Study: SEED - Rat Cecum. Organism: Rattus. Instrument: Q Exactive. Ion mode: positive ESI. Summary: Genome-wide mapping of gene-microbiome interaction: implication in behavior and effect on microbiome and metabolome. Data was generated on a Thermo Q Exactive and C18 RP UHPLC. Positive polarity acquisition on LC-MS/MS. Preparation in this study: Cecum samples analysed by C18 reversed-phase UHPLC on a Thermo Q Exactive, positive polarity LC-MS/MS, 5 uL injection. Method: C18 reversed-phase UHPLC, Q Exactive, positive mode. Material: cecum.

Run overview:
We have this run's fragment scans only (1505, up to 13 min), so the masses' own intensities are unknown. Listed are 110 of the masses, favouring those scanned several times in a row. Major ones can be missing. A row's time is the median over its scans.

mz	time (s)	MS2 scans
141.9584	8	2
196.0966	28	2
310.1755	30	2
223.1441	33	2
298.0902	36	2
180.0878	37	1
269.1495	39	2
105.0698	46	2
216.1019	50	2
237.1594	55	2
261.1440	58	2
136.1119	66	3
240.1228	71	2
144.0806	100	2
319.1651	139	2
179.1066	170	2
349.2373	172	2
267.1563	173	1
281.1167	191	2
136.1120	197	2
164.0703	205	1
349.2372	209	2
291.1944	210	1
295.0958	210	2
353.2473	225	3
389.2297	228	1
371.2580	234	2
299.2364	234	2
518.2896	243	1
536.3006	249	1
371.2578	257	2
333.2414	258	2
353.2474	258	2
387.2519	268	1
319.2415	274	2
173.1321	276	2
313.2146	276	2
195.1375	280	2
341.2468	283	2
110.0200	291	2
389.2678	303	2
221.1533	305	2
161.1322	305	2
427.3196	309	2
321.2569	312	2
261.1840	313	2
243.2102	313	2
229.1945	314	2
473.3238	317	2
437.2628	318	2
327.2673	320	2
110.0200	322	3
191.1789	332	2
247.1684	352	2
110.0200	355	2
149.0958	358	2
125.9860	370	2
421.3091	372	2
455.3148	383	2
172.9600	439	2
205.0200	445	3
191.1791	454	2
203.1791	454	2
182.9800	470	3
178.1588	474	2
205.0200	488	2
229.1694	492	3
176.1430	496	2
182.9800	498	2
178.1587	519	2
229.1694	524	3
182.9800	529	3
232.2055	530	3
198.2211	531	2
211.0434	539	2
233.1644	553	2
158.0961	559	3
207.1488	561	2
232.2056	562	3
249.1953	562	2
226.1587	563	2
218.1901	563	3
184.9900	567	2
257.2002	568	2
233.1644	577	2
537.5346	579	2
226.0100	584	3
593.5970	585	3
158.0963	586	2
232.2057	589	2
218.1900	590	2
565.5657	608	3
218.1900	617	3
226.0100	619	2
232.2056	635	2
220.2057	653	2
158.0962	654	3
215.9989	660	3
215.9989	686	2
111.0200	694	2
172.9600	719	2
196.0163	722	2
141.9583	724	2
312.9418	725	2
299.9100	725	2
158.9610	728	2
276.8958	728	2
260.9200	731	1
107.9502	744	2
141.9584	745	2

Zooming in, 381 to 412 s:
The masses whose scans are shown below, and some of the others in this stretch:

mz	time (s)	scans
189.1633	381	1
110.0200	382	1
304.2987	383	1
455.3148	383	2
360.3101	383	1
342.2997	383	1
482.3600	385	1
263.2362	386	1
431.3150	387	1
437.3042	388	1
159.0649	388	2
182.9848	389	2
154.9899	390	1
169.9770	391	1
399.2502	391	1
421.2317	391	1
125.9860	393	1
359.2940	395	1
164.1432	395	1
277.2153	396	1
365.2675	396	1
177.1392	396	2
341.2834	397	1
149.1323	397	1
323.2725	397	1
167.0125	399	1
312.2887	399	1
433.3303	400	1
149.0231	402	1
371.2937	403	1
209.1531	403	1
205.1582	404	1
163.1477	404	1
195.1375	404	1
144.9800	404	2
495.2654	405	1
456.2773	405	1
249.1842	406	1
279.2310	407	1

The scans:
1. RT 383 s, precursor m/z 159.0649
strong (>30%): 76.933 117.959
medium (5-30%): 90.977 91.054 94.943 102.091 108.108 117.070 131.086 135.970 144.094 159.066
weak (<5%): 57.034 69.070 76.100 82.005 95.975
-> Reads as inorganic or metal-containing ion. This scan alone may not settle the call. Estimated probability 0.78.

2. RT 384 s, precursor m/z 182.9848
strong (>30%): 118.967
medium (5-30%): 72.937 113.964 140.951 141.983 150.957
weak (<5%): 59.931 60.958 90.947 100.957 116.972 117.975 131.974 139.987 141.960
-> Reads as inorganic or metal-containing ion. Estimated probability 0.80.

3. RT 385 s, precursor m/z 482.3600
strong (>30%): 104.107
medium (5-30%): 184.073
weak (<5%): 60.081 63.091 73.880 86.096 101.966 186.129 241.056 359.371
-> Likely the lipid LPC O-16:0 (C24H52NO6P, [M+H]+). Estimated probability 0.82.
Peak assignments:
  86.096 = C5H12N+
  104.107 = C5H14NO+
  184.073 = C5H15NO4P+

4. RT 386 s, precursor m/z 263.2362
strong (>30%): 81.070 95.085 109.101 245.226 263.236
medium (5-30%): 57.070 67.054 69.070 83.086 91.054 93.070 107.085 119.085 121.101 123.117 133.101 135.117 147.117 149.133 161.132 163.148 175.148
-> The ion is C18H31O+. Estimated probability 1.00. Likely class: Fatty Acyls.
Peak assignments:
  57.070 = C4H9+
  67.054 = C5H7+ (C13H24O lost)
  69.070 = C5H9+ (C13H22O lost)
  81.070 = C6H9+ (C12H22O lost)
  83.086 = C6H11+ (C12H20O lost)
  91.054 = C7H7+ (C11H24O lost)
  93.070 = C7H9+ (C11H22O lost)
  95.085 = C7H11+ (C11H20O lost)
  107.085 = C8H11+ (C10H20O lost)
  109.101 = C8H13+ (C10H18O lost)
  119.085 = C9H11+ (C9H20O lost)
  121.101 = C9H13+ (C9H18O lost)
  123.117 = C9H15+ (C9H16O lost)
  133.101 = C10H13+ (C8H18O lost)
  135.117 = C10H15+ (C8H16O lost)
  147.117 = C11H15+ (C7H16O lost)
  149.133 = C11H17+ (C7H14O lost)
  161.132 = C12H17+ (C6H14O lost)
  163.148 = C12H19+ (C6H12O lost)
  175.148 = C13H19+ (C5H12O lost)
  245.226 = C18H29+ (H2O lost)
  263.236 = C18H31O+ precursor

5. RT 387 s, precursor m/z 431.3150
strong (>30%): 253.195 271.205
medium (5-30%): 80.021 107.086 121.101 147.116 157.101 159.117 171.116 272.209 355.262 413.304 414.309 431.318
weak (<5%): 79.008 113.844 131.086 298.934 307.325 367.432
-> The ion is C27H43O4+. Estimated probability 1.00. Likely class: Steroids and steroid derivatives.
Peak assignments:
  107.086 = C8H11+
  121.101 = C9H13+
  131.086 = C10H11+
  147.116 = C11H15+
  157.101 = C12H13+
  159.117 = C12H15+
  171.116 = C13H15+
  253.195 = C19H25+ (C8H18O4 lost)
  271.205 = C19H27O+ (C8H16O3 lost)
  355.262 = C24H35O2+ (C3H8O2 lost)
  413.304 = C27H41O3+ (H2O lost)
  431.318 = C27H43O4+ precursor

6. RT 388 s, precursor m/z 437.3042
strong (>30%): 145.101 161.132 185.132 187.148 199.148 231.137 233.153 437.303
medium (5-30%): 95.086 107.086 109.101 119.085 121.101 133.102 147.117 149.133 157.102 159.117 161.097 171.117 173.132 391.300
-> The ion is C29H41O3+. Estimated probability 1.00.
Peak assignments:
  95.086 = C7H11+
  107.086 = C8H11+
  109.101 = C8H13+
  119.085 = C9H11+
  121.101 = C9H13+
  133.102 = C10H13+
  145.101 = C11H13+
  147.117 = C11H15+
  149.133 = C11H17+
  157.102 = C12H13+
  159.117 = C12H15+
  161.097 = C11H13O+
  161.132 = C12H17+
  171.117 = C13H15+
  173.132 = C13H17+
  185.132 = C14H17+
  187.148 = C14H19+
  199.148 = C15H19+
  231.137 = C15H19O2+
  233.153 = C15H21O2+
  391.300 = C28H39O+ (CH2O2 lost)
  437.303 = C29H41O3+ precursor

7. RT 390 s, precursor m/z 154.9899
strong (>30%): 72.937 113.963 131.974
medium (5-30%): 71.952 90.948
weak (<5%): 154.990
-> Reads as inorganic or metal-containing ion. Estimated probability 0.80.

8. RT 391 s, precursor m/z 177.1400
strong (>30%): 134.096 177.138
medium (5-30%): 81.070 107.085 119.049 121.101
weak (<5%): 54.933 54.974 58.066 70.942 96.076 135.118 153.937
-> C11H17N2+; most likely C11H16N2 as [M+H]+. No structure assigned. Estimated probability 0.85.
Peak assignments:
  58.066 = C3H8N+ (C8H9N lost)
  81.070 = C6H9+ (C5H8N2 lost)
  107.085 = C8H11+ (C3H6N2 lost)
  121.101 = C9H13+ (C2H4N2 lost)
  134.096 = C9H12N+ (C2H5N lost)
  177.138 = C11H17N2+ precursor

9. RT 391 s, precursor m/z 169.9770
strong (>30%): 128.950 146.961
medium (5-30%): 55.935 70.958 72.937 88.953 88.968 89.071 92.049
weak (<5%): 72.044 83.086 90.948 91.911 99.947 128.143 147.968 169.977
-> Reads as inorganic or metal-containing ion. Estimated probability 0.80.

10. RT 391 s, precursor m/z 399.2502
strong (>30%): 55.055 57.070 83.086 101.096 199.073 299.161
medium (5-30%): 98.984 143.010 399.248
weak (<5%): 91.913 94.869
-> Best structure, with high confidence: Tri(butoxyethyl)phosphate, CCCCOCCOP(=O)(OCCOCCCC)OCCOCCCC (C18H39O7P, [M+H]+). Estimated probability 0.97. Likely class: Organic phosphoric acids and derivatives.
Peak assignments:
  55.055 = C4H7+
  57.070 = C4H9+
  83.086 = C6H11+
  98.984 = H4O4P+
  101.096 = C6H13O+
  143.010 = C2H8O5P+
  199.073 = C6H16O5P+
  299.161 = C12H28O6P+ (C6H12O lost)
  399.248 = C18H40O7P+ precursor
Candidates for C18H39O7P [M+H]+, with the chance of each:
  Tri(butoxyethyl)phosphate, CCCCOCCOP(=O)(OCCOCCCC)OCCOCCCC 0.97
  not listed 0.03

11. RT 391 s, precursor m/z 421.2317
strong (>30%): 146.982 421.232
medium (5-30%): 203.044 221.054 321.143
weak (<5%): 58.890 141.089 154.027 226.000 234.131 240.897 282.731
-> Appears at about the same time as scan 10, and together they fit one molecule, C18H39O7P, as [M+H]+ there and [M+Na]+ here. So this ion is probably C18H39NaO7P+.
Peak assignments:
  141.089 = C6H14NaO2+
  146.982 = C2H5NaO4P+
  203.044 = C6H13NaO4P+
  221.054 = C6H15NaO5P+
  321.143 = C12H27NaO6P+ (C6H12O lost)
  421.232 = C18H39NaO7P+ precursor
Candidates for C18H39O7P [M+Na]+, with the chance of each:
  Tri(butoxyethyl)phosphate, CCCCOCCOP(=O)(OCCOCCCC)OCCOCCCC 0.17
  not listed 0.83

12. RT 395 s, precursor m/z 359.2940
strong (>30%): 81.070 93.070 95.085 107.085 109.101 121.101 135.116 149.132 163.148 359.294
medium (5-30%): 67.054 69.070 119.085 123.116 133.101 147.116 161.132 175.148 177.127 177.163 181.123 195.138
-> Level 2: Lithocholic acid | C24H40O3 | [M+H-H2O]+ | CC(CCC(=O)O)C1CCC2C3CCC4CC(O)CCC4(C)C3CCC12C. (Lipids and lipid-like molecules > Steroids and steroid derivatives).
Peak assignments:
  67.054 = C5H7+
  69.070 = C5H9+
  81.070 = C6H9+
  93.070 = C7H9+
  95.085 = C7H11+
  107.085 = C8H11+
  109.101 = C8H13+
  119.085 = C9H11+
  121.101 = C9H13+
  123.116 = C9H15+
  133.101 = C10H13+
  135.116 = C10H15+
  147.116 = C11H15+
  149.132 = C11H17+
  161.132 = C12H17+ (C12H22O2 lost)
  163.148 = C12H19+ (C12H20O2 lost)
  175.148 = C13H19+ (C11H20O2 lost)
  177.127 = C12H17O+ (C12H22O lost)
  177.163 = C13H21+ (C11H18O2 lost)
  181.123 = C11H17O2+ (C13H22 lost)
  195.138 = C12H19O2+ (C12H20 lost)
  359.294 = C24H39O2+ precursor

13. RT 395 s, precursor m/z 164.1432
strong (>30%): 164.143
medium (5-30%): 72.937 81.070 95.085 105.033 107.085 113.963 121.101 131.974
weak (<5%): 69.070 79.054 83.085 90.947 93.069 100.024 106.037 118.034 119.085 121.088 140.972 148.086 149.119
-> Reads as inorganic or metal-containing ion. This scan alone may not settle the call. Estimated probability 0.78.

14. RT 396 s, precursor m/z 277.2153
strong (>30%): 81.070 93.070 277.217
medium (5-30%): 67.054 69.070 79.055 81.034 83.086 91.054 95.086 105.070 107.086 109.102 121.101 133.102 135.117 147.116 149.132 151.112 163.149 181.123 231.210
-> Likely the lipid FA 18:3;O (C18H30O3, [M+H-H2O]+). Estimated probability 0.70.
Peak assignments:
  67.054 = C5H7+
  69.070 = C5H9+
  79.055 = C6H7+ (C12H22O2 lost)
  81.034 = C5H5O+ (C13H24O lost)
  81.070 = C6H9+ (C12H20O2 lost)
  83.086 = C6H11+ (C12H18O2 lost)
  91.054 = C7H7+ (C11H22O2 lost)
  93.070 = C7H9+ (C11H20O2 lost)
  95.086 = C7H11+ (C11H18O2 lost)
  105.070 = C8H9+ (C10H20O2 lost)
  107.086 = C8H11+ (C10H18O2 lost)
  109.102 = C8H13+ (C10H16O2 lost)
  121.101 = C9H13+ (C9H16O2 lost)
  135.117 = C10H15+ (C8H14O2 lost)
  147.116 = C11H15+ (C7H14O2 lost)
  149.132 = C11H17+ (C7H12O2 lost)
  151.112 = C10H15O+ (C8H14O lost)
  163.149 = C12H19+ (C6H10O2 lost)
  181.123 = C11H17O2+ (C7H12 lost)
  231.210 = C17H27+ (CH2O2 lost)
  277.217 = C18H29O2+ precursor

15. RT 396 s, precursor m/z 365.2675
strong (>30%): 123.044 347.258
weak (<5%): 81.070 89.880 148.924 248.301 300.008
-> C22H37O4+; most likely C22H36O4 as [M+H]+. No structure assigned. Estimated probability 0.98.
Peak assignments:
  81.070 = C6H9+
  123.044 = C7H7O2+
  347.258 = C22H35O3+ (H2O lost)

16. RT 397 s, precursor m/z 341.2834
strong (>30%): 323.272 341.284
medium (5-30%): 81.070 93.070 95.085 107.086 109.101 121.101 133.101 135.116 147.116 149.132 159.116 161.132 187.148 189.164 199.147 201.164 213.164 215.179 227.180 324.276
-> Elutes with scan 12, and together they fit one molecule, C24H40O3, as [M+H-H2O]+ there and [M+H-2H2O]+ here. That would make the ion C24H37O+.
Peak assignments:
  81.070 = C6H9+
  93.070 = C7H9+
  95.085 = C7H11+
  107.086 = C8H11+
  109.101 = C8H13+
  121.101 = C9H13+
  133.101 = C10H13+
  135.116 = C10H15+
  147.116 = C11H15+ (C13H22O lost)
  149.132 = C11H17+ (C13H20O lost)
  159.116 = C12H15+ (C12H22O lost)
  161.132 = C12H17+ (C12H20O lost)
  187.148 = C14H19+ (C10H18O lost)
  189.164 = C14H21+ (C10H16O lost)
  199.147 = C15H19+ (C9H18O lost)
  201.164 = C15H21+ (C9H16O lost)
  213.164 = C16H21+ (C8H16O lost)
  215.179 = C16H23+ (C8H14O lost)
  227.180 = C17H23+ (C7H14O lost)
  323.272 = C24H35+ (H2O lost)
  341.284 = C24H37O+ precursor

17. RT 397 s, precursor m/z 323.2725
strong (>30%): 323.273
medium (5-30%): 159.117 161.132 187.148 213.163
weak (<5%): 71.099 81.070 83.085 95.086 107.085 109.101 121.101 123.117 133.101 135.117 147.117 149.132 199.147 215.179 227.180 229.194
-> Best ion formula, uncertain: C24H35+. Estimated probability 0.88.
Peak assignments:
  81.070 = C6H9+
  83.085 = C6H11+
  95.086 = C7H11+
  107.085 = C8H11+
  109.101 = C8H13+
  121.101 = C9H13+
  123.117 = C9H15+
  133.101 = C10H13+ (C14H22 lost)
  135.117 = C10H15+ (C14H20 lost)
  147.117 = C11H15+ (C13H20 lost)
  149.132 = C11H17+ (C13H18 lost)
  159.117 = C12H15+ (C12H20 lost)
  161.132 = C12H17+ (C12H18 lost)
  187.148 = C14H19+ (C10H16 lost)
  199.147 = C15H19+ (C9H16 lost)
  213.163 = C16H21+ (C8H14 lost)
  215.179 = C16H23+ (C8H12 lost)
  227.180 = C17H23+ (C7H12 lost)
  229.194 = C17H25+ (C7H10 lost)
  323.273 = C24H35+ precursor

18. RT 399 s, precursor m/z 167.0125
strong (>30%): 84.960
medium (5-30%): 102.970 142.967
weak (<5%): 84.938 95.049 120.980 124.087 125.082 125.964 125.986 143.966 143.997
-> Reads as inorganic or metal-containing ion. Estimated probability 0.80.

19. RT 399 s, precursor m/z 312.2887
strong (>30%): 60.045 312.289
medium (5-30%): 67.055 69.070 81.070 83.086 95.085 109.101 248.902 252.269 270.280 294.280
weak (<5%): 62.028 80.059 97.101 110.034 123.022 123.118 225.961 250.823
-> A weak lead: Cer 19:0;O2, C19H39NO3, [M+H-H2O]+. Estimated probability 0.51.
Peak assignments:
  60.045 = C2H6NO+
  67.055 = C5H7+
  69.070 = C5H9+
  81.070 = C6H9+
  83.086 = C6H11+
  95.085 = C7H11+
  97.101 = C7H13+
  109.101 = C8H13+
  252.269 = C17H34N+ (C2H4O2 lost)
  294.280 = C19H36NO+ (H2O lost)
  312.289 = C19H38NO2+ precursor

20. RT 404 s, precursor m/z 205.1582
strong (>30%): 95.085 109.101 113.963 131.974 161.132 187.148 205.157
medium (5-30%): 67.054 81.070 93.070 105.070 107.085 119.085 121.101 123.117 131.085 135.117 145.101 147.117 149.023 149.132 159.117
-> The ion is C14H21O+. Estimated probability 0.99.
Peak assignments:
  67.054 = C5H7+ (C9H14O lost)
  81.070 = C6H9+ (C8H12O lost)
  93.070 = C7H9+ (C7H12O lost)
  95.085 = C7H11+ (C7H10O lost)
  105.070 = C8H9+ (C6H12O lost)
  107.085 = C8H11+ (C6H10O lost)
  109.101 = C8H13+ (C6H8O lost)
  119.085 = C9H11+ (C5H10O lost)
  121.101 = C9H13+ (C5H8O lost)
  123.117 = C9H15+ (C5H6O lost)
  131.085 = C10H11+ (C4H10O lost)
  135.117 = C10H15+ (C4H6O lost)
  145.101 = C11H13+ (C3H8O lost)
  147.117 = C11H15+ (C3H6O lost)
  149.132 = C11H17+ (C3H4O lost)
  159.117 = C12H15+ (C2H6O lost)
  161.132 = C12H17+ (C2H4O lost)
  187.148 = C14H19+ (H2O lost)
  205.157 = C14H21O+ precursor
Candidates for C14H20O [M+H]+, with the chance of each:
  2-Benzylidene-1-heptanol, CCCCCC(=Cc1ccccc1)CO 0.12
  not listed 0.88

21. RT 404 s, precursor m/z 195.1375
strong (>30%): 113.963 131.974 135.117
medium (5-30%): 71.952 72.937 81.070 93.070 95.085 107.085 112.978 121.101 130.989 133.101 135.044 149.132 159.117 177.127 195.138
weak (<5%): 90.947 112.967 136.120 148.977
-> C12H19O2+; most likely C12H18O2 as [M+H]+. No structure assigned. Some main peaks are unassigned, so the spectrum may be mixed.

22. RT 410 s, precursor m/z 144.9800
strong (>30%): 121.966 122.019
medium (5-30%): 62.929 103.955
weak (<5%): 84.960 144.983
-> Reads as inorganic or metal-containing ion. Estimated probability 0.80.

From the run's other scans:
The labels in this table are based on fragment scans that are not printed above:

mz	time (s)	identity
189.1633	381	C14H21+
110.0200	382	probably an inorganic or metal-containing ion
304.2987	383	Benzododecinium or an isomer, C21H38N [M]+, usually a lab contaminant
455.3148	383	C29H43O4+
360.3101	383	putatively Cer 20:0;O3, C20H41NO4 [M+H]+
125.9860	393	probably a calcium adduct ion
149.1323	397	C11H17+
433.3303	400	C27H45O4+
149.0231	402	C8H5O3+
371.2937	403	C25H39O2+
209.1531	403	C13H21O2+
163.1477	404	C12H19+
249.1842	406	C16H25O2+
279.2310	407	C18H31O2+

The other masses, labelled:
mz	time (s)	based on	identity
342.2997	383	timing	probably [M+H-H2O]+ of the molecule that gives 360.3101 (putatively Cer 20:0;O3)
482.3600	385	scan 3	likely LPC O-16:0, C24H52NO6P [M+H]+
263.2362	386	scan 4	C18H31O+
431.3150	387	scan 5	C27H43O4+
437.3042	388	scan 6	C29H41O3+
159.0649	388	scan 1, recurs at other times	probably an inorganic or metal-containing ion (perhaps background, or a peak's tail)
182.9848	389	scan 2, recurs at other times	probably an inorganic or metal-containing ion (perhaps background, or a peak's tail)
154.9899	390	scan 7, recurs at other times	probably an inorganic or metal-containing ion (perhaps background, or a peak's tail)
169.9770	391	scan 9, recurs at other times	probably an inorganic or metal-containing ion (perhaps background, or a peak's tail)
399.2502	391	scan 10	Tri(butoxyethyl)phosphate, C18H39O7P [M+H]+, usually a lab contaminant
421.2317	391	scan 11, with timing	probably [M+Na]+ of the molecule that gives 399.2502 (Tri(butoxyethyl)phosphate), usually a lab contaminant
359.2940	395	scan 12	putatively Lithocholic acid, C24H40O3 [M+H-H2O]+
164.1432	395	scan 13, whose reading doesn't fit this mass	unassigned
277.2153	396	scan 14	likely FA 18:3;O, C18H30O3 [M+H-H2O]+
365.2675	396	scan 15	probably C22H36O4 [M+H]+
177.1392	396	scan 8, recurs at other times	probably C11H16N2 [M+H]+ (perhaps background, or a peak's tail)
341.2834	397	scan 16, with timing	probably [M+H-2H2O]+ of the molecule that gives 359.2940 (putatively Lithocholic acid)
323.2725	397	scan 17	tentatively C24H35+
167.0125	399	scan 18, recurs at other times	probably an inorganic or metal-containing ion (perhaps background, or a peak's tail)
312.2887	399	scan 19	tentatively Cer 19:0;O2, C19H39NO3 [M+H-H2O]+
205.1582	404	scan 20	C14H21O+
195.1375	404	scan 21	probably C12H18O2 [M+H]+ (the spectrum may be mixed)
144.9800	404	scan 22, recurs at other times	probably an inorganic or metal-containing ion (perhaps background, or a peak's tail)
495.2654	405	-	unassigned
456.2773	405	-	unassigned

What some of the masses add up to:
- At 383 s, 2 masses probably come from one molecule, putatively Cer 20:0;O3 (C20H41NO4): 360.3101 [M+H]+ and 342.2997 [M+H-H2O]+.
- At 391 s, 2 masses probably come from one molecule, Tri(butoxyethyl)phosphate (C18H39O7P), usually a lab contaminant: 399.2502 [M+H]+ and 421.2317 [M+Na]+.
- At 395 s, 2 masses probably come from one molecule, putatively Lithocholic acid (C24H40O3): 359.2940 [M+H-H2O]+ and 341.2834 [M+H-2H2O]+.